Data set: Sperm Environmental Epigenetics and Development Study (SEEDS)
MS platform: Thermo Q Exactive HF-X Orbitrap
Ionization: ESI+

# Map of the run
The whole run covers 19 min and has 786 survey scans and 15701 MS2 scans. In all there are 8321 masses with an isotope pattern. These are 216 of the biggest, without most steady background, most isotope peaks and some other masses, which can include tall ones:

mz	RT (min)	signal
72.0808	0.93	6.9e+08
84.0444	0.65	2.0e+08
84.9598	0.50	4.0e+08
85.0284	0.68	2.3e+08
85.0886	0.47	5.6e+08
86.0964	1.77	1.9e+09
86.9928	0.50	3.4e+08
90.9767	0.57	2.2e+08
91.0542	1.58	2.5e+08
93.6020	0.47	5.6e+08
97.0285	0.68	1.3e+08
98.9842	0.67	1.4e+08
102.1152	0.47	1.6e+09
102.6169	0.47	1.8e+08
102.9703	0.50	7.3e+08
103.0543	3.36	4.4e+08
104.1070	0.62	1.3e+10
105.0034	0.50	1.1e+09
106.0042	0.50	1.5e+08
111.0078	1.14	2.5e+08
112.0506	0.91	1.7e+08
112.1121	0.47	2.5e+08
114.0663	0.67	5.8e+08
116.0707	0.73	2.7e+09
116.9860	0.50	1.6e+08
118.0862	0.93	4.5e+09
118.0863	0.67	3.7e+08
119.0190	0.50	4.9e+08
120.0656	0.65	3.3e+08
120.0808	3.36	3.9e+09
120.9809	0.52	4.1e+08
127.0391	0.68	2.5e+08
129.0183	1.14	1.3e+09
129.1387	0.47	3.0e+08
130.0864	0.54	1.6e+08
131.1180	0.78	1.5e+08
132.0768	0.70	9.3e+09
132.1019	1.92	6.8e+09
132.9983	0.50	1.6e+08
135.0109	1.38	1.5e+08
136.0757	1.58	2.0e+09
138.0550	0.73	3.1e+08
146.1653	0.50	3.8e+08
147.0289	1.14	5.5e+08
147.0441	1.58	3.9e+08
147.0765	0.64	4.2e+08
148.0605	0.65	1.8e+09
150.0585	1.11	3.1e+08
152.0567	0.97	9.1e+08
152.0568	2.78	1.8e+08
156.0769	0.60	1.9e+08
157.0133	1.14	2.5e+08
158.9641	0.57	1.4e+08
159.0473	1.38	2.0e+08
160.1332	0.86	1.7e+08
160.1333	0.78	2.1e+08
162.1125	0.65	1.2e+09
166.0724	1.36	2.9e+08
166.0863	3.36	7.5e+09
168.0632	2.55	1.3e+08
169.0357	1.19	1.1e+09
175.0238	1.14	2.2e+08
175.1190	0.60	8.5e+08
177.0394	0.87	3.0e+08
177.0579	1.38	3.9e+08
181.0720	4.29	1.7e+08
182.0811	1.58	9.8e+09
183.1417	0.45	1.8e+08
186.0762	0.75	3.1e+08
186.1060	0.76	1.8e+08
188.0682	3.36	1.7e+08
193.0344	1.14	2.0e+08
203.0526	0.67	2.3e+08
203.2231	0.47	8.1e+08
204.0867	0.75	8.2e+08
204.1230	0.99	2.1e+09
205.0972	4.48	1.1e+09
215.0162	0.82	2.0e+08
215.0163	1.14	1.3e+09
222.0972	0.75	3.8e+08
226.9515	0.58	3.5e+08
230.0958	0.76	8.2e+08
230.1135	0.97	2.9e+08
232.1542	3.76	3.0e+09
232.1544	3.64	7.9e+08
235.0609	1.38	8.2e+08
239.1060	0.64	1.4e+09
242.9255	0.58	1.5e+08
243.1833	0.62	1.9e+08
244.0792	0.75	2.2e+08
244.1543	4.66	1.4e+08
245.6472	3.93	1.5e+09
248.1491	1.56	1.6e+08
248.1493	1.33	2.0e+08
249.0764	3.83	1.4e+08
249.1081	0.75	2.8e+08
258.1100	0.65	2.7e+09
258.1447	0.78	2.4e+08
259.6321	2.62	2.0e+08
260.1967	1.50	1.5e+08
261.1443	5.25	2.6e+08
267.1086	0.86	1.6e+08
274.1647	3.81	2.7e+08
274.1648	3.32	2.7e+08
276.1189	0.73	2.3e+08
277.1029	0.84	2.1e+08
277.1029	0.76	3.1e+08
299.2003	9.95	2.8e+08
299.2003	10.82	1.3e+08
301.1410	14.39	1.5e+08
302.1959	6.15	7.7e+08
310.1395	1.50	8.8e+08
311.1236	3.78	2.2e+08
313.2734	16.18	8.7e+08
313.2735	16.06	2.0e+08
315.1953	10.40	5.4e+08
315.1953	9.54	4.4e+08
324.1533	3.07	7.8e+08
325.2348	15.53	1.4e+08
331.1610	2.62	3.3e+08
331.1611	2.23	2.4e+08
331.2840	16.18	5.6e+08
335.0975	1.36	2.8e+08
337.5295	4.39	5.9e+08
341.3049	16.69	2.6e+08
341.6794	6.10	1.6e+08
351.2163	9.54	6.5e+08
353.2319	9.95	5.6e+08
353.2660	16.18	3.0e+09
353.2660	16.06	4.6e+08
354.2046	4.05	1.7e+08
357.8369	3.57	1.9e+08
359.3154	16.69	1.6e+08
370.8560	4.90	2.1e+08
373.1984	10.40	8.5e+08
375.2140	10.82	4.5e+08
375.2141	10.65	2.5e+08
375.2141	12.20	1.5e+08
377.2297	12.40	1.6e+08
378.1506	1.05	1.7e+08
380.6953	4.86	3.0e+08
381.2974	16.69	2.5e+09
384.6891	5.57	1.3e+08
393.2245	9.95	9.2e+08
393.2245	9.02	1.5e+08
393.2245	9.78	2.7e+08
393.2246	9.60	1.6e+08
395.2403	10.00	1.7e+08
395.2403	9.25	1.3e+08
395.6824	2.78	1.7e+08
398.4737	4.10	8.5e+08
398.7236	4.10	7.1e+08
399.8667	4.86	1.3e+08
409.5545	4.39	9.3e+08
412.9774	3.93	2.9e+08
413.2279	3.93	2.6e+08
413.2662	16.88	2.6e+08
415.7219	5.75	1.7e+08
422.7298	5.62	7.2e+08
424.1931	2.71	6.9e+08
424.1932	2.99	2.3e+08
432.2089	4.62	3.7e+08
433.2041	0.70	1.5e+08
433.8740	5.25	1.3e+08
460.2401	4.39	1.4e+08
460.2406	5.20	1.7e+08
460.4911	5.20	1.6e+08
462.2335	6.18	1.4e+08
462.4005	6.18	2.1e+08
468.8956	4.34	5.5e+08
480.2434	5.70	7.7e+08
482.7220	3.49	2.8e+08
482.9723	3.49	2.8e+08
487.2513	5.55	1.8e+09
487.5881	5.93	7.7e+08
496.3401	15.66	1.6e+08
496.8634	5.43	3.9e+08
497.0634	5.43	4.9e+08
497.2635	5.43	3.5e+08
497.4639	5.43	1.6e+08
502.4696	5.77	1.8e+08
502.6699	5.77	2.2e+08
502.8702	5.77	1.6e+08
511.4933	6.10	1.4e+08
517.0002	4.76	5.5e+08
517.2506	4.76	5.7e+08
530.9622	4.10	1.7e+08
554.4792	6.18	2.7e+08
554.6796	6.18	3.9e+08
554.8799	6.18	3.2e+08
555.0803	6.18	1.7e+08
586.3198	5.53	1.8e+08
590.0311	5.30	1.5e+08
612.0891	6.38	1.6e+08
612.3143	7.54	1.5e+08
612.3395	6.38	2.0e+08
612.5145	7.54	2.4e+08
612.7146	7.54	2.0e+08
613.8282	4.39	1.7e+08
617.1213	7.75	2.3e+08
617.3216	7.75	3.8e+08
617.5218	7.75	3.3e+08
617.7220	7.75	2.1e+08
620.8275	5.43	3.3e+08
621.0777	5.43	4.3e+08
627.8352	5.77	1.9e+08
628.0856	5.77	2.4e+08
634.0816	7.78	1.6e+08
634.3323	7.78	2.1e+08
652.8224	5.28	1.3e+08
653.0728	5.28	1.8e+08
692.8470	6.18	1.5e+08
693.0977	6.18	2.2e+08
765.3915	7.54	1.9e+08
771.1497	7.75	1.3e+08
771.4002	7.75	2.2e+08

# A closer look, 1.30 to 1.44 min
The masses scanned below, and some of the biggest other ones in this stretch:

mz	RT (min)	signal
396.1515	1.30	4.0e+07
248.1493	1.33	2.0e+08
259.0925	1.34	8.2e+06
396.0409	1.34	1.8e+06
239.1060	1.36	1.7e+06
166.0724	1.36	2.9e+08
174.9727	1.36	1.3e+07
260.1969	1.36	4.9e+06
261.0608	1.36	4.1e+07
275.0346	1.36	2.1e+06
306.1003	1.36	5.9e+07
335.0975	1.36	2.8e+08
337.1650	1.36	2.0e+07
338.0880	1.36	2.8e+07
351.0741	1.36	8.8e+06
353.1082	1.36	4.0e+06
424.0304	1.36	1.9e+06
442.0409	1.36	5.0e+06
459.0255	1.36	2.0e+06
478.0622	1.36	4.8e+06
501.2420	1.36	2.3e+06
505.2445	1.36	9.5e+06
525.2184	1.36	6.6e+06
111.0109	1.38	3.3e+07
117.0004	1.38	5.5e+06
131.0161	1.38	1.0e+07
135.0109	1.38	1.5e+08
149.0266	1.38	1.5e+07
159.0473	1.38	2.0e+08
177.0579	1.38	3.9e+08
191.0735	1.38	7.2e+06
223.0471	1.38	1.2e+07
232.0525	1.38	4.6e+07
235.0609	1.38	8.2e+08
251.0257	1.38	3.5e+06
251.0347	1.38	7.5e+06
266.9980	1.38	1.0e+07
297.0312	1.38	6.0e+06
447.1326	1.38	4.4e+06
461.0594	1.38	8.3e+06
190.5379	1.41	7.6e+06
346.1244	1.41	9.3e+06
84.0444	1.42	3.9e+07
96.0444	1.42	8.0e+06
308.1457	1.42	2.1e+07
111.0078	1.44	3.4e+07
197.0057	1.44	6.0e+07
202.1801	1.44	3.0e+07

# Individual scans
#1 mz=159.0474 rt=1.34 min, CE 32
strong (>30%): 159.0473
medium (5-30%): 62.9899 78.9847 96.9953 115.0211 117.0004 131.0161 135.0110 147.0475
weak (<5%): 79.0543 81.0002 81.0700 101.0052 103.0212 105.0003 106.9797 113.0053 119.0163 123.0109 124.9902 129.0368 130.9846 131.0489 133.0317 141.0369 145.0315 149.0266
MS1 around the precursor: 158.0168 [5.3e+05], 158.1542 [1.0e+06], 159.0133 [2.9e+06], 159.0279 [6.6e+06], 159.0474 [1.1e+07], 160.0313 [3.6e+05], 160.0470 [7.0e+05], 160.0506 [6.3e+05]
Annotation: Ion formula probably C7H11O2S+. Another ion of the same compound would help confirm this.
Fragment ions: 159.0473: precursor | 145.0315: C6H9O2S+ (loss of CH2) | 141.0369: C7H9OS+ (loss of H2O) | 133.0317: C5H9O2S+ (loss of C2H2) | 131.0161: C5H7O2S+ (loss of C2H4) | 129.0368: C6H9OS+ (loss of CH2O) | 119.0163: C4H7O2S+ (loss of C3H4) | 117.0004: C4H5O2S+ (loss of C3H6) | 115.0211: C5H7OS+ (loss of C2H4O) | 113.0053: C5H5OS+ (loss of C2H6O) | 105.0003: C3H5O2S+ (loss of C4H6) | 103.0212: C4H7OS+ (loss of C3H4O) | 101.0052: C4H5OS+ (loss of C3H6O) | 81.0700: C6H9+ (loss of CH2O2S) | 81.0002: CH5O2S+ (loss of C6H6) | 79.0543: C6H7+ (loss of CH4O2S) | 78.9847: CH3O2S+ (loss of C6H8) | 62.9899: CH3OS+ (loss of C6H8O)

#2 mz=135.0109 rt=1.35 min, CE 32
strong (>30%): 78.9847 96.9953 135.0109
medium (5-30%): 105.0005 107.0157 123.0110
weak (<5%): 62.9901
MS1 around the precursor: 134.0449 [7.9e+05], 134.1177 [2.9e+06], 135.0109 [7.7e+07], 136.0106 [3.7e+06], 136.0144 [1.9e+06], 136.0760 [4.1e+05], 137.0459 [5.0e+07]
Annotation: Ion formula probably C4H7O3S+.
Fragment ions: 135.0109: precursor | 107.0157: C3H7O2S+ (loss of CO) | 105.0005: C3H5O2S+ (loss of CH2O) | 96.9953: CH5O3S+ (loss of C3H2) | 78.9847: CH3O2S+ (loss of C3H4O) | 62.9901: CH3OS+ (loss of C3H4O2)

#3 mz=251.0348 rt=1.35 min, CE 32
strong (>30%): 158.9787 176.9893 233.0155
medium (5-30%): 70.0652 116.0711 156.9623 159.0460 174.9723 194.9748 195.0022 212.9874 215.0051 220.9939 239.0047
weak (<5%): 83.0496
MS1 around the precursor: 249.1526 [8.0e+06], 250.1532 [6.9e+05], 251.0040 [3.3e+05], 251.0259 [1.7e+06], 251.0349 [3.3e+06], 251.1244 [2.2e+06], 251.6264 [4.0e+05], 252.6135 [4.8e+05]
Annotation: Fragments with one fitting formula: 116.0711 C5H10NO2+, 70.0652 C4H8N+. The spectrum may be mixed.

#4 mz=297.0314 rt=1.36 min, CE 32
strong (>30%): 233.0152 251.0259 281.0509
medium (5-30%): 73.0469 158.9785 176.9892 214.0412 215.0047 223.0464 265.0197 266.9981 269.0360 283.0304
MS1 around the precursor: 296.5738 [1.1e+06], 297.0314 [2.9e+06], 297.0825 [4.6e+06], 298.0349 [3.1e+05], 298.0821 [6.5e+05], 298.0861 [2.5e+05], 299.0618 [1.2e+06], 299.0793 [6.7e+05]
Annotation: Neutral losses: CH2O2 to 251.0259, CH2O2 + H2O to 233.0152. The spectrum may be mixed.

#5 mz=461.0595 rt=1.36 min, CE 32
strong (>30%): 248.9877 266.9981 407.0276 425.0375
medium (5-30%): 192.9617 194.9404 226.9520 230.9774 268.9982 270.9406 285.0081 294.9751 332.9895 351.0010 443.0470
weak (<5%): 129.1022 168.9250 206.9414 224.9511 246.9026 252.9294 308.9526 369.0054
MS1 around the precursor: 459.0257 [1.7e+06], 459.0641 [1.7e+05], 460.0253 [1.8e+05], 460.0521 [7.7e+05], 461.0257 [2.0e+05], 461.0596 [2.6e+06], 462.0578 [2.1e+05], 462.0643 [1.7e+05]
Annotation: Neutral losses: 2 H2O to 425.0375, 3 H2O to 407.0276.

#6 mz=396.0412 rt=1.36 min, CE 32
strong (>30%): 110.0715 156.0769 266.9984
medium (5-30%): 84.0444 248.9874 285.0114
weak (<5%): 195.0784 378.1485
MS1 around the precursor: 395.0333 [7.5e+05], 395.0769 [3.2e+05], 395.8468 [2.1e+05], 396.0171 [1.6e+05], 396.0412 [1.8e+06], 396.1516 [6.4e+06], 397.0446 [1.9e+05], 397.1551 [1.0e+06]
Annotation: Reads as siloxane background ion. A better scan would help confirm this. The spectrum may be mixed.

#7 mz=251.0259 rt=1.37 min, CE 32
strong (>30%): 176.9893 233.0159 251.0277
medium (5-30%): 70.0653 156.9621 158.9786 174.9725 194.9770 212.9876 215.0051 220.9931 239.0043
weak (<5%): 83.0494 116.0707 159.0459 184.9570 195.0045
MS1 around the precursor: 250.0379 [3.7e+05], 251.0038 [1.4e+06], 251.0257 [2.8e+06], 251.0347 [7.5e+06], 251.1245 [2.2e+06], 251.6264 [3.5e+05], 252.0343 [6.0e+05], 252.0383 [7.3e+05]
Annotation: Neutral losses: H2O to 233.0159. The spectrum may be mixed.

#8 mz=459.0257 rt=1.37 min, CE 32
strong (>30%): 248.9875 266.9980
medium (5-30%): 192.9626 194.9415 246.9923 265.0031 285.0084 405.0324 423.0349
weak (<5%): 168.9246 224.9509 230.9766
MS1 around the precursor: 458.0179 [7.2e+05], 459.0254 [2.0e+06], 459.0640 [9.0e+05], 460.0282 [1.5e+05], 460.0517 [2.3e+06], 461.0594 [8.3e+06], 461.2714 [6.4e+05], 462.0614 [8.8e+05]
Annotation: Reads as siloxane background ion.

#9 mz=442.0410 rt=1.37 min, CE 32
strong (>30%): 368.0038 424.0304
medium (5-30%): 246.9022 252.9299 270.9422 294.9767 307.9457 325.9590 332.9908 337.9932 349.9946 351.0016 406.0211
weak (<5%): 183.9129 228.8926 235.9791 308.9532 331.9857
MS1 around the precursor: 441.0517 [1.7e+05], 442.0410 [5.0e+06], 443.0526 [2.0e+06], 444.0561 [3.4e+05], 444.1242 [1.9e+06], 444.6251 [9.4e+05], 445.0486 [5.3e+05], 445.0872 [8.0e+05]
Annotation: Probably not a sample metabolite as such: iron adduct ion, FeC10H25NO12Cl+.

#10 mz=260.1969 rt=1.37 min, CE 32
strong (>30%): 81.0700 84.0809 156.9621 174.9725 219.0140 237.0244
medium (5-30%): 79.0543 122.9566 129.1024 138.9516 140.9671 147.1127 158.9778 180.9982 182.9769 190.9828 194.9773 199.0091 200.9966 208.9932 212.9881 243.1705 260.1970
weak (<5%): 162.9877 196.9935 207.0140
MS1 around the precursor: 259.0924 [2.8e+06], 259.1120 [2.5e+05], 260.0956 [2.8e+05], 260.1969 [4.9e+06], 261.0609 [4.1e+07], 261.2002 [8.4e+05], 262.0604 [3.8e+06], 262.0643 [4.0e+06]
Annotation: Ion C12H26N3O3+, likely [M+H]+ of C12H25N3O3; structure open. Some main peaks are unassigned, so the spectrum may be mixed.

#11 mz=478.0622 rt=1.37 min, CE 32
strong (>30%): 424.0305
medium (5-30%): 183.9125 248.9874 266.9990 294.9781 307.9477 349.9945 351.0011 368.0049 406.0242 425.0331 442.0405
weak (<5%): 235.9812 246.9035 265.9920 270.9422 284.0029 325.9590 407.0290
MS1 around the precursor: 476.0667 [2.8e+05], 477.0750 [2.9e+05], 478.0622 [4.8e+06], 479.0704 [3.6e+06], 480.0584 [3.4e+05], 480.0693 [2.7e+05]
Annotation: Neutral losses: 2 H2O to 442.0405, 3 H2O to 424.0305.

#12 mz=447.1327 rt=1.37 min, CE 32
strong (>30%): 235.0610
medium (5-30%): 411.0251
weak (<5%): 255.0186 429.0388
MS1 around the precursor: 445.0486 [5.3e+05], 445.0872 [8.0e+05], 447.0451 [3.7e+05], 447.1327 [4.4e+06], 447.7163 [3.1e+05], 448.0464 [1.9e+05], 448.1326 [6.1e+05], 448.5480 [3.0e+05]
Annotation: Ranked ion formulas (unconfirmed): C20H23N4O6S+, score 0.10.

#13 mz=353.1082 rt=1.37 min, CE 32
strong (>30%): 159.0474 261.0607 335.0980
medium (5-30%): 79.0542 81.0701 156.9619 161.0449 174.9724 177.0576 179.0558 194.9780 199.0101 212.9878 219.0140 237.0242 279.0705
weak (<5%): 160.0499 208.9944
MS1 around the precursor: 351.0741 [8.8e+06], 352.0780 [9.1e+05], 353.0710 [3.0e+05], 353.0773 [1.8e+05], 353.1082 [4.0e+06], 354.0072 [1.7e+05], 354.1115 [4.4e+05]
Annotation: Neutral losses: H2O to 335.0980. Fragments with one fitting formula: 161.0449 C6H9O5+, 81.0701 C6H9+, 79.0542 C6H7+.

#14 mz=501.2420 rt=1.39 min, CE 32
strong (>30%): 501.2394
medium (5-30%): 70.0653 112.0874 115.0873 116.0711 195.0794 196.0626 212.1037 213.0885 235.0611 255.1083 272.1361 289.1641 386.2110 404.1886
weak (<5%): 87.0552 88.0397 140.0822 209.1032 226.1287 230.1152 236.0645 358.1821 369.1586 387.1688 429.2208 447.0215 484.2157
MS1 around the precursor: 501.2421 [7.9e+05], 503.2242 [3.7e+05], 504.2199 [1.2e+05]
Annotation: Ion C19H33N8O8+, likely [M+H]+ of C19H32N8O8; structure open. A better scan would help confirm this.
Structure candidates for C19H32N8O8 [M+H]+, most likely first: N=C(N)NCCCC(NC(=O)C(N)CC(=O)O)C(=O)NC(CC(N)=O)C(=O)N1CCCC1C(=O)O (in silico) (0.19) | something else (0.81)
Fragment ions: 501.2394: precursor | 484.2157: C19H30N7O8+ (loss of NH3) | 429.2208: C16H29N8O6+ (loss of C3H4O2) | 404.1886: C14H26N7O7+ (loss of C5H7NO) | 272.1361: C10H18N5O4+ | 230.1152: C10H12N7+ | 226.1287: C8H20NO6+ | 213.0885: C10H9N6+ | 212.1037: C9H14N3O3+ | 209.1032: C9H13N4O2+ | 196.0626: C10H6N5+ | 195.0794: C12H9N3+• | 140.0822: C6H10N3O+ | 116.0711: C5H10NO2+ | 115.0873: C5H11N2O+ | 112.0874: C5H10N3+ | 88.0397: C3H6NO2+ | 87.0552: C3H7N2O+ | 70.0653: C4H8N+

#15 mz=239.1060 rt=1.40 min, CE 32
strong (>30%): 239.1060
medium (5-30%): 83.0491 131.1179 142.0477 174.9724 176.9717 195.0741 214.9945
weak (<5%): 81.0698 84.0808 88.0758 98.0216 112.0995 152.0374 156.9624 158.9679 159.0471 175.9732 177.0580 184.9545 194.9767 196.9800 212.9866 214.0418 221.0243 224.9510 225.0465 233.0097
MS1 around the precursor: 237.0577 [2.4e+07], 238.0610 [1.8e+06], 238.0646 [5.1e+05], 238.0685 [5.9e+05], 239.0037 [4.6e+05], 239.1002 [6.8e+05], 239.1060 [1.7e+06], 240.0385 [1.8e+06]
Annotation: Ion formula probably C8H19N2O4S+. The spectrum may be mixed.

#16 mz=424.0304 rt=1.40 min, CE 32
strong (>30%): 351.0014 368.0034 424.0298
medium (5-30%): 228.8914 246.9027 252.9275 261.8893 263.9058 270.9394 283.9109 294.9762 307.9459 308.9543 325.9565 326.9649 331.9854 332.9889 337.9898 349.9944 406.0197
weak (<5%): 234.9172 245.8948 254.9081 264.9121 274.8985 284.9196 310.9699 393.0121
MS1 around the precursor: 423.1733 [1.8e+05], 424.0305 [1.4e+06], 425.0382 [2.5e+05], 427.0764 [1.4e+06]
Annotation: Reads as inorganic or metal-containing ion.

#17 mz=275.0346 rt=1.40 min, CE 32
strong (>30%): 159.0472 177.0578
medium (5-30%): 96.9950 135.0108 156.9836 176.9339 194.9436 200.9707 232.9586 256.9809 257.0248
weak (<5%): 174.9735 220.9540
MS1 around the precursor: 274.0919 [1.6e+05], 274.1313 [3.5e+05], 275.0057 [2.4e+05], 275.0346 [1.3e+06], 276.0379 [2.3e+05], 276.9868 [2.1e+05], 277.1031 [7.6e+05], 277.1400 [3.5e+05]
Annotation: Probably not a sample metabolite as such: iron adduct ion, FeC11H13N3O2+.

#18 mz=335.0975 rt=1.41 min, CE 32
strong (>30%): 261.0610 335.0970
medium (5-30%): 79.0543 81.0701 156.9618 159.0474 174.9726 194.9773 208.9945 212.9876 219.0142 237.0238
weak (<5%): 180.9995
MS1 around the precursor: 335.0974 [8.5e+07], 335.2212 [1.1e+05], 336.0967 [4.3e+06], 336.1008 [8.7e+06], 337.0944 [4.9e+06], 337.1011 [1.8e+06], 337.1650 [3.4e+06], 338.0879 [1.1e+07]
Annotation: Ranked ion formulas (unconfirmed): C13H19O10+, score 0.87. Under C13H19O10+: assigned product ions: 261.0610 C10H13O8+, 237.0238 C7H9O9+, 219.0142 C7H7O8+, 81.0701 C6H9+, 79.0543 C6H7+.

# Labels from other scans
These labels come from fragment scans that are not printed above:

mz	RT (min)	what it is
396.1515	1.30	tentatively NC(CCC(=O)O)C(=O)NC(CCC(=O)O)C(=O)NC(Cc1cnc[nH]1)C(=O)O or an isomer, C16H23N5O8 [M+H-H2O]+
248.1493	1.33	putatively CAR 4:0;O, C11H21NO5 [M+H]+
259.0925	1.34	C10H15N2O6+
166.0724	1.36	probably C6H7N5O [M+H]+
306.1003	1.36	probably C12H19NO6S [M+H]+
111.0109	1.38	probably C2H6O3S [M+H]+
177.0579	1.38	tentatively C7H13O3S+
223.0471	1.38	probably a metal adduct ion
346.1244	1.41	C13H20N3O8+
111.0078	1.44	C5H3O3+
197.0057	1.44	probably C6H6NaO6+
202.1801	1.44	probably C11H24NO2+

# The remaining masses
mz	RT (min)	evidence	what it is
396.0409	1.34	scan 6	probably a siloxane background ion
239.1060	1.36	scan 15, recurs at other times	tentatively C8H19N2O4S+ (the spectrum may be mixed) (perhaps background, or a peak's tail)
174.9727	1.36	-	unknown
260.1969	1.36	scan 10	probably C12H25N3O3 [M+H]+ (the spectrum may be mixed)
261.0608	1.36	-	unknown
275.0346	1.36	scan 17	probably an iron adduct ion
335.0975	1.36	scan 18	unknown
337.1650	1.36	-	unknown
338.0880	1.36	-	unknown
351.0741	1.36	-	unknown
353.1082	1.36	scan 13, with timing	probably [2M+H]+ of the molecule that gives 177.0579 (tentatively C7H12O3S)
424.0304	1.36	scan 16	probably an inorganic or metal-containing ion
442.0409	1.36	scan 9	probably an iron adduct ion
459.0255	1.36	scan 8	probably a siloxane background ion
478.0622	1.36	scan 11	unknown
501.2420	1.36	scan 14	probably C19H32N8O8 [M+H]+
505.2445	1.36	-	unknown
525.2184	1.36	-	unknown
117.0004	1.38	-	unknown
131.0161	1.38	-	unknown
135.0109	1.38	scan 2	tentatively C4H7O3S+
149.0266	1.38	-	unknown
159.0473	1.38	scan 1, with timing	probably [M+H-H2O]+ of the molecule that gives 177.0579 (tentatively C7H12O3S)
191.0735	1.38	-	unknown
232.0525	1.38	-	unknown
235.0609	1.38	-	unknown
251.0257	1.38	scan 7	unknown
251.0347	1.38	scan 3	unknown
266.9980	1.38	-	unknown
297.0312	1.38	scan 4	unknown
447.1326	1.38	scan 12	unknown
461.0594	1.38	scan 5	unknown
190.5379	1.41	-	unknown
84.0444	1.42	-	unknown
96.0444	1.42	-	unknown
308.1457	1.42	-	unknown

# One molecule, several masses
- At 1.38 min, 3 masses probably come from one molecule, C7H12O3S: 177.0579 [M+H]+, 159.0473 [M+H-H2O]+ and 353.1082 [2M+H]+.